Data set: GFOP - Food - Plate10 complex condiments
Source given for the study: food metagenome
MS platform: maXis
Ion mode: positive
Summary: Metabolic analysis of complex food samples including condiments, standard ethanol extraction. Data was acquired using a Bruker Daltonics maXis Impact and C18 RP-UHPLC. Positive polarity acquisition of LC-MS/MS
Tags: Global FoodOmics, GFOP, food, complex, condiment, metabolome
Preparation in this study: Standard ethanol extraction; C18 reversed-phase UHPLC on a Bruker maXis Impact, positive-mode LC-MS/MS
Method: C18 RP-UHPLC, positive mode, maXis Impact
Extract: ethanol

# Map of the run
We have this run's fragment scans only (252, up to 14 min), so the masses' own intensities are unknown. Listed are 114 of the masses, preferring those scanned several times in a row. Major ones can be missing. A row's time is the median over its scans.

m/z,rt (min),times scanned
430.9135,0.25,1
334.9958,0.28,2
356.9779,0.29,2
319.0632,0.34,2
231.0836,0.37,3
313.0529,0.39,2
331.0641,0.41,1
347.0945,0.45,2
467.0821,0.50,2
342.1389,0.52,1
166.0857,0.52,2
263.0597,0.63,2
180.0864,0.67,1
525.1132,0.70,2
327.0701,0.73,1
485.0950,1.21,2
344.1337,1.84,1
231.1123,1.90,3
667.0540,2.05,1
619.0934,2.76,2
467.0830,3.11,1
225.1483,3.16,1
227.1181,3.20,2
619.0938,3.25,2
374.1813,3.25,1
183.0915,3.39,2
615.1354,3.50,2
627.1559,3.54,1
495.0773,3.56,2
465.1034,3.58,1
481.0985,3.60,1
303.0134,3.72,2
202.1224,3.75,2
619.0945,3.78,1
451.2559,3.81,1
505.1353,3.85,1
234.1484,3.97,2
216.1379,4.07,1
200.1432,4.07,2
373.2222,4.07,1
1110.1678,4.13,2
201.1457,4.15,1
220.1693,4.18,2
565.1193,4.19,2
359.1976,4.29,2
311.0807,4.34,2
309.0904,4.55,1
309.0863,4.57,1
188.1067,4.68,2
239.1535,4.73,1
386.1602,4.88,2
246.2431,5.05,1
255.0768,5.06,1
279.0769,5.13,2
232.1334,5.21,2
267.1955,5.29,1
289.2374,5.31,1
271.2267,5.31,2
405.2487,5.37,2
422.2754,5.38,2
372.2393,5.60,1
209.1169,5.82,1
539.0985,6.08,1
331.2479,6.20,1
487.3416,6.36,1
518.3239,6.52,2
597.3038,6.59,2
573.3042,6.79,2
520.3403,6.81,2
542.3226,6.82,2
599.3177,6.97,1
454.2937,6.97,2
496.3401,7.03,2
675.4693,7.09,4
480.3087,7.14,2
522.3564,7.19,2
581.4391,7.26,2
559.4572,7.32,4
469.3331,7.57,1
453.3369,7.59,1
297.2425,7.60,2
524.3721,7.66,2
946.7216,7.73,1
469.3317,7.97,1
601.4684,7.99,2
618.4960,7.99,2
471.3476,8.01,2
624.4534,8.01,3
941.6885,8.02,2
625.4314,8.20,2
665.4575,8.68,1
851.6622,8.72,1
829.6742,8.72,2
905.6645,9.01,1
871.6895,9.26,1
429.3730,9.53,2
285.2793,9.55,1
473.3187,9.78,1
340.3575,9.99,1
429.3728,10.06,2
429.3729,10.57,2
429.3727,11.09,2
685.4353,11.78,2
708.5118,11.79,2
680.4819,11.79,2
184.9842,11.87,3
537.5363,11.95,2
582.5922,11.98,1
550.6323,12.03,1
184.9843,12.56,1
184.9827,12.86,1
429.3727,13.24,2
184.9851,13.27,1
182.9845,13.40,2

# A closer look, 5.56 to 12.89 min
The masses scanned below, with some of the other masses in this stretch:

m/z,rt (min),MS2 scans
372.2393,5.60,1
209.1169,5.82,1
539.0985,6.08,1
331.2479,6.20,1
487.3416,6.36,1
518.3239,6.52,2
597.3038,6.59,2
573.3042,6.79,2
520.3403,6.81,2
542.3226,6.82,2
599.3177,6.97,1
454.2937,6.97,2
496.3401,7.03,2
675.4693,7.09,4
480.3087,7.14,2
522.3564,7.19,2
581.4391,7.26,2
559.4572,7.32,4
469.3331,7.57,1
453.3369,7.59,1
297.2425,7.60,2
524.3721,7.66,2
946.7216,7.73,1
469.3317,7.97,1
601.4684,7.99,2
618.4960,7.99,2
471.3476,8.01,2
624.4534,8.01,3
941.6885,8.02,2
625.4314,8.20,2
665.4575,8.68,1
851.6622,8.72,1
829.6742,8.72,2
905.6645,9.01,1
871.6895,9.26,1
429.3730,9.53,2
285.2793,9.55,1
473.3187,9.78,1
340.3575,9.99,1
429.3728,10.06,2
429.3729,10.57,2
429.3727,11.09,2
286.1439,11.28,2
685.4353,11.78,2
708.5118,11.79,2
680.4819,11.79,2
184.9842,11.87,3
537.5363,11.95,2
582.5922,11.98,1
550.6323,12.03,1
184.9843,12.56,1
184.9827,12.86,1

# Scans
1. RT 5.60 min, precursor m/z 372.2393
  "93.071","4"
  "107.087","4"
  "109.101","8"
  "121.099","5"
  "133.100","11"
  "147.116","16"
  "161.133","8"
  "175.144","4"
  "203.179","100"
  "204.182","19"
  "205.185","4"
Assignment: Tentative composition C19H34NO6+. Confidence 0.81. Class: Prenol lipids.
Peak assignments: 109.101 = C8H13+; 133.100 = C10H13+; 147.116 = C11H15+; 203.179 = C15H23+

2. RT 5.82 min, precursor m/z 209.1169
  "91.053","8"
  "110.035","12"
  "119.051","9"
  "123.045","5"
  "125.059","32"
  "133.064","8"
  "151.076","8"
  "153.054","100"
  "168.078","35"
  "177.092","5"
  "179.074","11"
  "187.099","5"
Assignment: The ion is C12H17O3+. Confidence 1.00. Class: Phenol ethers.
Peak assignments: 110.035 = C6H6O2+•; 125.059 = C7H9O2+ loss of C5H8O; 133.064 = C9H9O+ loss of C3H8O2; 153.054 = C8H9O3+ loss of C4H8; 168.078 = C9H12O3+•

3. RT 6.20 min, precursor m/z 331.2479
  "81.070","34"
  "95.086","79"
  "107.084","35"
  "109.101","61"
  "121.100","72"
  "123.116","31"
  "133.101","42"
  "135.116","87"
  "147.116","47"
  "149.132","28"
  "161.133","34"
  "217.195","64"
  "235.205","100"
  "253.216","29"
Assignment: C18H35O5+; most likely C18H34O5 as [M+H]+. No structure assigned. Confidence 0.98.
Peak assignments: 81.070 = C6H9+; 95.086 = C7H11+; 107.084 = C8H11+; 109.101 = C8H13+; 121.100 = C9H13+; 123.116 = C9H15+; 133.101 = C10H13+; 135.116 = C10H15+; 147.116 = C11H15+; 149.132 = C11H17+; 161.133 = C12H17+; 217.195 = C16H25+; 235.205 = C16H27O+; 253.216 = C16H29O2+ loss of C2H6O3

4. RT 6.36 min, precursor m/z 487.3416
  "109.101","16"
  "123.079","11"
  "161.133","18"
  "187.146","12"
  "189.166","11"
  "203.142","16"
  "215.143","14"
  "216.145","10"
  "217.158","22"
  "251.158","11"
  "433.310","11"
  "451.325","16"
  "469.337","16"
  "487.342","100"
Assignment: The ion is C30H47O5+.

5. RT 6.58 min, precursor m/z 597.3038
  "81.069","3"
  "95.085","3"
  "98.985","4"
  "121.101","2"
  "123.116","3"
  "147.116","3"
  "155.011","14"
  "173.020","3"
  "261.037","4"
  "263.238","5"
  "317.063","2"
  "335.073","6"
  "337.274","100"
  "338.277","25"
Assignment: A weak lead: LPI 18:2, C27H49O12P, [M+H]+. Confidence 0.67.
Peak assignments: 155.011 = C3H8O5P+; 335.073 = C9H20O11P+; 337.274 = C21H37O3+

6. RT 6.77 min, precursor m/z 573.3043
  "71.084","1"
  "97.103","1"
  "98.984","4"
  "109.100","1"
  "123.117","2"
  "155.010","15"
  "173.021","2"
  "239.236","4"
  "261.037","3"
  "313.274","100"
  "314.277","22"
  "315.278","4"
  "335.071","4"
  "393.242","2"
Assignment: Likely the lipid LPI 16:0 (C25H49O12P, [M+H]+). Confidence 0.90.
Peak assignments: 155.010 = C3H8O5P+; 313.274 = C19H37O3+

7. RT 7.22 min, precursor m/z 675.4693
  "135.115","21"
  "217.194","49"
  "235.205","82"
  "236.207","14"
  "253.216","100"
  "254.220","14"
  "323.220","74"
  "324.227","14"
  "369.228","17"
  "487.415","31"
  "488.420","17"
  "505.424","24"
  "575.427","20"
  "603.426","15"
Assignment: No confident formula. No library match.

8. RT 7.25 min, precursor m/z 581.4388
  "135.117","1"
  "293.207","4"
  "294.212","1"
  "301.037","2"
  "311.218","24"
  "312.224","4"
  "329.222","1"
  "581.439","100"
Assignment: C32H62NaO7+; most likely C32H62O7 as [M+Na]+. No structure assigned. Confidence 0.93.
Peak assignments: 135.117 = C10H15+; 293.207 = C16H30NaO3+; 311.218 = C16H32NaO4+; 581.439 = C32H62NaO7+ (precursor)

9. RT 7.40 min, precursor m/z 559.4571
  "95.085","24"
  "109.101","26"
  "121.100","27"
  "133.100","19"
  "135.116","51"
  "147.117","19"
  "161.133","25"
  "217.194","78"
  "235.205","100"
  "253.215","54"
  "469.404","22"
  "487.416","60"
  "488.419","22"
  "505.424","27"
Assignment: Elutes with scan 8, and together they fit one molecule, C32H62O7, as [M+Na]+ there and [M+H]+ here. So this ion is probably C32H63O7+.
Structure candidates for C32H62O7 [M+H]+, most likely first: O=C(O)CCCCCCCCC(O)CCCCCCOC(=O)CCCCCCCCC(O)CCCCCCO, p=0.17; O=C(O)CCCCCCCCC(CCCCCCO)OC(=O)CCCCCCCCC(O)CCCCCCO, p=0.06; other, p=0.77
Peak assignments: 95.085 = C7H11+; 109.101 = C8H13+; 121.100 = C9H13+; 133.100 = C10H13+; 135.116 = C10H15+; 147.117 = C11H15+; 161.133 = C12H17+; 217.194 = C16H25+; 235.205 = C16H27O+; 253.215 = C16H29O2+; 469.404 = C32H53O2+; 487.416 = C32H55O3+; 505.424 = C32H57O4+ loss of 3 H2O

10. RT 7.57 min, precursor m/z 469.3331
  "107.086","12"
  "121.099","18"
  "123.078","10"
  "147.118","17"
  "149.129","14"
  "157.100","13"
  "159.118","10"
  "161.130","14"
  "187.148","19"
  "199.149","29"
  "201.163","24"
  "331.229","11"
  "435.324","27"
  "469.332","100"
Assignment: The ion is C30H45O4+.

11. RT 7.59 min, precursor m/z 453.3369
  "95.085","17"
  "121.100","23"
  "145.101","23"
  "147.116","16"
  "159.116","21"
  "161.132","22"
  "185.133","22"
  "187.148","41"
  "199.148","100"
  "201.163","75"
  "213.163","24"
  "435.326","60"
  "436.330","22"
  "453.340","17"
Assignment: The ion is C30H45O3+. Confidence 0.99.
Peak assignments: 95.085 = C7H11+; 145.101 = C11H13+; 147.116 = C11H15+; 159.116 = C12H15+; 161.132 = C12H17+; 187.148 = C14H19+; 199.148 = C15H19+; 201.163 = C15H21+; 213.163 = C16H21+; 435.326 = C30H43O2+ loss of H2O; 453.340 = C30H45O3+ (precursor)

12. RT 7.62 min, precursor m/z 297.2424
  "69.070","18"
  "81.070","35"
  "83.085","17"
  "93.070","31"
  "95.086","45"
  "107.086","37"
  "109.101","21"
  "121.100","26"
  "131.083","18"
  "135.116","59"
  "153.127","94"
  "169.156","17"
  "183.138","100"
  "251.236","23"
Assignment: The ion is C18H33O3+. Confidence 1.00.
Peak assignments: 69.070 = C5H9+; 81.070 = C6H9+; 83.085 = C6H11+; 93.070 = C7H9+; 95.086 = C7H11+; 107.086 = C8H11+; 109.101 = C8H13+; 121.100 = C9H13+; 135.116 = C10H15+; 153.127 = C10H17O+; 183.138 = C11H19O2+; 251.236 = C17H31O+ loss of CH2O2

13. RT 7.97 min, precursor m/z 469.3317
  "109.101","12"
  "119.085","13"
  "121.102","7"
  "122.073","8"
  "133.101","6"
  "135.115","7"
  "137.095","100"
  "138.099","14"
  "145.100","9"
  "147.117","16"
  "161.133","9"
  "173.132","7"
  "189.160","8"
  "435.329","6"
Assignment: The ion is C30H45O4+. Confidence 0.99.
Peak assignments: 109.101 = C8H13+; 119.085 = C9H11+; 133.101 = C10H13+; 137.095 = C9H13O+; 145.100 = C11H13+; 147.117 = C11H15+; 161.133 = C12H17+; 173.132 = C13H17+

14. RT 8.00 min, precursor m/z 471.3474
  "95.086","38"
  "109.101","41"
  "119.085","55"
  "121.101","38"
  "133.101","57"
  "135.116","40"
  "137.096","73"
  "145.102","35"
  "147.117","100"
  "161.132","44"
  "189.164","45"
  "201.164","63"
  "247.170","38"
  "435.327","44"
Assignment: The ion is C30H47O4+. Confidence 1.00. Class: Prenol lipids.
Peak assignments: 95.086 = C7H11+; 109.101 = C8H13+; 119.085 = C9H11+; 121.101 = C9H13+; 133.101 = C10H13+; 135.116 = C10H15+; 137.096 = C9H13O+; 145.102 = C11H13+; 147.117 = C11H15+; 161.132 = C12H17+; 247.170 = C16H23O2+; 435.327 = C30H43O2+ loss of 2 H2O

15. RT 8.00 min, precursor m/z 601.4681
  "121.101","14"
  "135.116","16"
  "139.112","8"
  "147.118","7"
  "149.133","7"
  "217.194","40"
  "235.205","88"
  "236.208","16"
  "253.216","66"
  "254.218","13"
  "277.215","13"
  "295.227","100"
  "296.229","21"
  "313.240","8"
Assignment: Low-mass fragments fit 149.133 C11H17+, 139.112 C9H15O+, 135.116 C10H15+, 121.101 C9H13+. No confident formula. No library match.

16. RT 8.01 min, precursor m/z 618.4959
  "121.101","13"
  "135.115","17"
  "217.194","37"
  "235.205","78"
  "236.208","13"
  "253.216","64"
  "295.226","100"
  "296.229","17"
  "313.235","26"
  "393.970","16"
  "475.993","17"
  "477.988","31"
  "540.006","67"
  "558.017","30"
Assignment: Low-mass fragments fit 121.101 C9H13+. No confident formula. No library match.

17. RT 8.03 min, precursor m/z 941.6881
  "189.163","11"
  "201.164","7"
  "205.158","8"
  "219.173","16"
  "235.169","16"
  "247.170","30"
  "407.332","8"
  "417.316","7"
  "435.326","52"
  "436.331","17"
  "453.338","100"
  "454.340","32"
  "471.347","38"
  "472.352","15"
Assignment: Tentative composition C60H93O8+. Confidence 0.59.
Peak assignments: 189.163 = C14H21+; 201.164 = C15H21+; 205.158 = C14H21O+; 219.173 = C15H23O+; 235.169 = C15H23O2+; 247.170 = C16H23O2+; 417.316 = C30H41O+; 435.326 = C30H43O2+; 471.347 = C30H47O4+

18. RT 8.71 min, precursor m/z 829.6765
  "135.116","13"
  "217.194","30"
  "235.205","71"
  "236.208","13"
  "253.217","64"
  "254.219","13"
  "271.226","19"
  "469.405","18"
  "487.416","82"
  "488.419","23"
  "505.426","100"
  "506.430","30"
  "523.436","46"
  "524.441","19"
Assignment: Tentative composition C48H93O10+.

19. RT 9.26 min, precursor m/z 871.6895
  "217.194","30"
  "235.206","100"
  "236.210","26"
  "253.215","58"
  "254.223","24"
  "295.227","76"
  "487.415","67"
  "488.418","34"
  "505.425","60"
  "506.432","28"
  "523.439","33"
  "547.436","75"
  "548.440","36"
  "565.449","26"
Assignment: A weak lead: PE 44:3, C49H92NO8P, [M+NH4]+. Confidence 0.56.
Peak assignments: 217.194 = C16H25+; 235.206 = C16H27O+; 253.215 = C16H29O2+; 295.227 = C18H31O3+; 487.415 = C32H55O3+; 506.432 = C28H61NO4P+; 547.436 = C34H59O5+; 565.449 = C33H62N2O3P+

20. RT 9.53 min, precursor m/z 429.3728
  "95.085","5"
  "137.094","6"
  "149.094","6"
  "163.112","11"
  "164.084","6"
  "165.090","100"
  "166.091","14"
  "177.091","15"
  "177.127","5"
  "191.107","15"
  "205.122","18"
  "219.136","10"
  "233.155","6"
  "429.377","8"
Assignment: The ion is C29H49O2+. A better scan would help confirm this. Confidence 0.94.
Peak assignments: 95.085 = C7H11+; 165.090 = C10H13O2+; 177.091 = C11H13O2+; 177.127 = C12H17O+; 205.122 = C13H17O2+; 429.377 = C29H49O2+ (precursor)

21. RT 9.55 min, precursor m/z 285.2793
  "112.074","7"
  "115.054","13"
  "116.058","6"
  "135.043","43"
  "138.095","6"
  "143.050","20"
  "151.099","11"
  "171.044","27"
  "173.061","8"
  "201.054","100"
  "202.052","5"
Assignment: Tentative composition C18H37O2+. Some main peaks are unassigned, so the spectrum may be mixed.

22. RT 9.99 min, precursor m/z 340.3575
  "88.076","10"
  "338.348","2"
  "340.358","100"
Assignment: C22H46NO+; most likely C22H45NO as [M+H]+. No structure assigned. A better scan would help confirm this. Confidence 0.86.
Structure candidates for C22H45NO [M+H]+, most likely first: 4-octadecylmorpholine, CCCCCCCCCCCCCCCCCCN1CCOCC1, p=0.13; N-octadecylbutanamide, CCCCCCCCCCCCCCCCCCNC(=O)CCC, p=0.03; other, p=0.84
Peak assignments: 88.076 = C4H10NO+; 340.358 = C22H46NO+ (precursor)

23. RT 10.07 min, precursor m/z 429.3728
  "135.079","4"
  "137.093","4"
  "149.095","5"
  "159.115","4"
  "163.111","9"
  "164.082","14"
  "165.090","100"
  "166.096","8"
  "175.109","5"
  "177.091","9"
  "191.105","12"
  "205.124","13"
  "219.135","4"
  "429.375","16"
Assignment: The ion is C29H49O2+. A better scan would help confirm this. Confidence 0.96.
Structure candidates for C29H48O2 [M+H]+, most likely first: Cc1c(C)c2c(c(C)c1O)CCC(C)(C=CCC(C)CCCC(C)CCCC(C)C)O2, p=0.23; other, p=0.77
Peak assignments: 163.111 = C11H15O+; 164.082 = C10H12O2+•; 165.090 = C10H13O2+; 177.091 = C11H13O2+; 429.375 = C29H49O2+ (precursor)

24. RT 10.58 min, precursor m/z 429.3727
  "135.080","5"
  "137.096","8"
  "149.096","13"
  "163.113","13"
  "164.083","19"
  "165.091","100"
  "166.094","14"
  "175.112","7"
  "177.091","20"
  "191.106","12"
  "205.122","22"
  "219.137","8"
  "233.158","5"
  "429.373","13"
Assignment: C29H49O2+; most likely C29H48O2 as [M+H]+. No structure assigned. Confidence 0.73. Class: Prenol lipids.
Peak assignments: 135.080 = C9H11O+; 137.096 = C9H13O+; 149.096 = C10H13O+; 164.083 = C10H12O2+•; 165.091 = C10H13O2+; 175.112 = C12H15O+; 177.091 = C11H13O2+; 191.106 = C12H15O2+; 205.122 = C13H17O2+; 219.137 = C14H19O2+; 429.373 = C29H49O2+ (precursor)

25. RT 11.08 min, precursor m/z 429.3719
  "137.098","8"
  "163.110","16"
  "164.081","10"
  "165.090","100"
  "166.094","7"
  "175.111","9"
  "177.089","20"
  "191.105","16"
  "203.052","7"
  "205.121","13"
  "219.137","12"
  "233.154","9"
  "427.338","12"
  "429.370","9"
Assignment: The ion is C29H49O2+. A better scan would help confirm this. Confidence 0.97.
Peak assignments: 165.090 = C10H13O2+; 175.111 = C12H15O+; 205.121 = C13H17O2+; 219.137 = C14H19O2+; 233.154 = C15H21O2+; 429.370 = C29H49O2+ (precursor)

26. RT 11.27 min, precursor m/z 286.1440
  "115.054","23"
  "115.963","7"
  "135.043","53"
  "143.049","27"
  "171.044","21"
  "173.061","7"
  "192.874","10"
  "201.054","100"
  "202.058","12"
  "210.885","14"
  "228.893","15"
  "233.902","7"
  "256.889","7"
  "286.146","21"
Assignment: The ion is C17H20NO3+. A better scan would help confirm this. Confidence 0.98.
Peak assignments: 115.054 = C9H7+; 135.043 = C8H7O2+; 143.049 = C10H7O+; 171.044 = C11H7O2+; 201.054 = C12H9O3+ loss of C5H11N; 286.146 = C17H20NO3+ (precursor)

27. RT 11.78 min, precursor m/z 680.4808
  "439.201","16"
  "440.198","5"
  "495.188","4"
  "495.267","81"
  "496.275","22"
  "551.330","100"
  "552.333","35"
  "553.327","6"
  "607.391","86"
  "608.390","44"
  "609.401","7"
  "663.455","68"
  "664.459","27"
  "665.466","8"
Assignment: Tentative composition C42H67NO4P+. Confidence 0.86. Class: Organic phosphoric acids and derivatives.
Peak assignments: 439.201 = C26H32O4P+; 440.198 = C25H31NO4P+; 496.275 = C30H41O4P+•; 607.391 = C38H56O4P+ loss of C4H11N; 663.455 = C42H64O4P+ loss of NH3

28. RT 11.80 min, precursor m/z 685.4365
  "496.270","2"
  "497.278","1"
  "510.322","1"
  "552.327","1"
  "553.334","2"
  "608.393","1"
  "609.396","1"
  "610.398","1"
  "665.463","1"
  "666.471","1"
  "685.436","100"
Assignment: Tentative composition C42H63NaO4P+. Another ion of the same compound would help confirm this.

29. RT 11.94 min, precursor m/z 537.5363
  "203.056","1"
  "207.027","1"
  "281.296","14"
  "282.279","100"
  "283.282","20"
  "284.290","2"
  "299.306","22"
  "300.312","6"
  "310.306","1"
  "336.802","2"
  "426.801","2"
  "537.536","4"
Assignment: Tentatively N-[2-(hexadecanoylamino)ethyl]hexadecanamide, CCCCCCCCCCCCCCCC(=O)NCCNC(=O)CCCCCCCCCCCCCCC or a related isomer (C34H68N2O2, [M+H]+). Confidence 0.68.
Peak assignments: 282.279 = C18H36NO+; 299.306 = C18H39N2O+; 537.536 = C34H69N2O2+ (precursor)

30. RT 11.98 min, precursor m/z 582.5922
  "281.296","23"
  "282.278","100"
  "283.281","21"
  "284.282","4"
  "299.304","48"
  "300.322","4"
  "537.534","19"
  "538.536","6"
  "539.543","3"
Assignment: [M+NH4]+ of C36H72N2O2; probably N-[2-(hexadecanoylamino)ethyl]octadecanamide, CCCCCCCCCCCCCCCCCC(=O)NCCNC(=O)CCCCCCCCCCCCCCC or a near isomer. Confidence 0.71.
Peak assignments: 282.278 = C18H36NO+; 299.304 = C18H39N2O+; 537.534 = C34H69N2O2+ loss of C2H7N

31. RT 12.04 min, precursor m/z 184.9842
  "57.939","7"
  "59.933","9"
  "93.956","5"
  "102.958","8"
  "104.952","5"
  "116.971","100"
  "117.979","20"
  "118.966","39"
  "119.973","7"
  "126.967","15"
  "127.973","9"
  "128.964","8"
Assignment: Likely inorganic or metal-containing ion. Confidence 0.80.

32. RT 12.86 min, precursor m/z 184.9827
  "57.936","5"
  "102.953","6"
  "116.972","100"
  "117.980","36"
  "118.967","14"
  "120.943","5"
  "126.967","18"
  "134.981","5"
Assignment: Likely inorganic or metal-containing ion. Confidence 0.80.

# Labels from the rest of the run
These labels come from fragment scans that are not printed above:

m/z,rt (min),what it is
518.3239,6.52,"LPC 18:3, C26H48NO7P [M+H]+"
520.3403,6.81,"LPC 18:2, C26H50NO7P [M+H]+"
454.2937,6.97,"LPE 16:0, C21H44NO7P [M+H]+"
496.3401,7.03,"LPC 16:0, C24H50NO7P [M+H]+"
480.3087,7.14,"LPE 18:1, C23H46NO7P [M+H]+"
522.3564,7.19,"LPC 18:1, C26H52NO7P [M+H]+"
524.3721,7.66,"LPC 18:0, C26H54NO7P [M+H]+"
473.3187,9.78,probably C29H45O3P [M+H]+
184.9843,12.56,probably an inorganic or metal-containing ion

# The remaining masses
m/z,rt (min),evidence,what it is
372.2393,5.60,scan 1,tentatively C19H34NO6+
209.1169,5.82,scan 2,C12H17O3+
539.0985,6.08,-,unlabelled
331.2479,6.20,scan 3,probably C18H34O5 [M+H]+
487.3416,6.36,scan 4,probably C30H47O5+
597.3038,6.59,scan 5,"tentatively LPI 18:2, C27H49O12P [M+H]+"
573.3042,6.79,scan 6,"likely LPI 16:0, C25H49O12P [M+H]+"
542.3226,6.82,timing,probably [M+Na]+ of the molecule that gives 520.3403 (LPC 18:2)
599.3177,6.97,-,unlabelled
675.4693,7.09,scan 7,unlabelled
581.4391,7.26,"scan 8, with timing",probably [M+Na]+ of the molecule that gives 559.4572 (C32H62O7)
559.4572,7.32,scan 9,probably C32H62O7 [M+H]+
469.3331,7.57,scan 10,probably C30H45O4+
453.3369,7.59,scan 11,C30H45O3+
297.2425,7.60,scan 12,C18H33O3+
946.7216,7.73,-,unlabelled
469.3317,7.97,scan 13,C30H45O4+
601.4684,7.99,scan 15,unlabelled
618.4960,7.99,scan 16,unlabelled
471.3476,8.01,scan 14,C30H47O4+
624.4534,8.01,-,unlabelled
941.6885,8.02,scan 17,tentatively C60H93O8+
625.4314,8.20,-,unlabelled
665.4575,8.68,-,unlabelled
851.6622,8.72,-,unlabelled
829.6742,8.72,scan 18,tentatively C48H93O10+
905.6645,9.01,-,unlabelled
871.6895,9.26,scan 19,"tentatively PE 44:3, C49H92NO8P [M+NH4]+"
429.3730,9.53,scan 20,probably C29H49O2+
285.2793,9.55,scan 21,tentatively C18H37O2+ (the spectrum may be mixed)
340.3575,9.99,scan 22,probably C22H45NO [M+H]+
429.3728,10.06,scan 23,probably C29H49O2+
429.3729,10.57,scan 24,probably C29H48O2 [M+H]+
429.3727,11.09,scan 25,probably C29H49O2+
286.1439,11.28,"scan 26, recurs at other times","probably C17H20NO3+ (perhaps background, or a peak's tail)"
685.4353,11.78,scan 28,tentatively C42H63NaO4P+
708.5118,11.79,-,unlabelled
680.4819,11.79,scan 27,tentatively C42H67NO4P+
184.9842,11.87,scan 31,probably an inorganic or metal-containing ion
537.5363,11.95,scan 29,"tentatively N-[2-(hexadecanoylamino)ethyl]hexadecanamide or an isomer, C34H68N2O2 [M+H]+, usually a lab contaminant"
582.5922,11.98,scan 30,"likely N-[2-(hexadecanoylamino)ethyl]octadecanamide or an isomer, C36H72N2O2 [M+NH4]+, usually a lab contaminant"
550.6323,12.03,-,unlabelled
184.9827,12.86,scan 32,probably an inorganic or metal-containing ion

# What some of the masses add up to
- At 6.81 min, 2 masses probably come from one molecule, LPC 18:2 (C26H50NO7P): 520.3403 [M+H]+ and 542.3226 [M+Na]+.
- At 7.32 min, 2 masses probably come from one molecule, C32H62O7: 559.4572 [M+H]+ and 581.4391 [M+Na]+.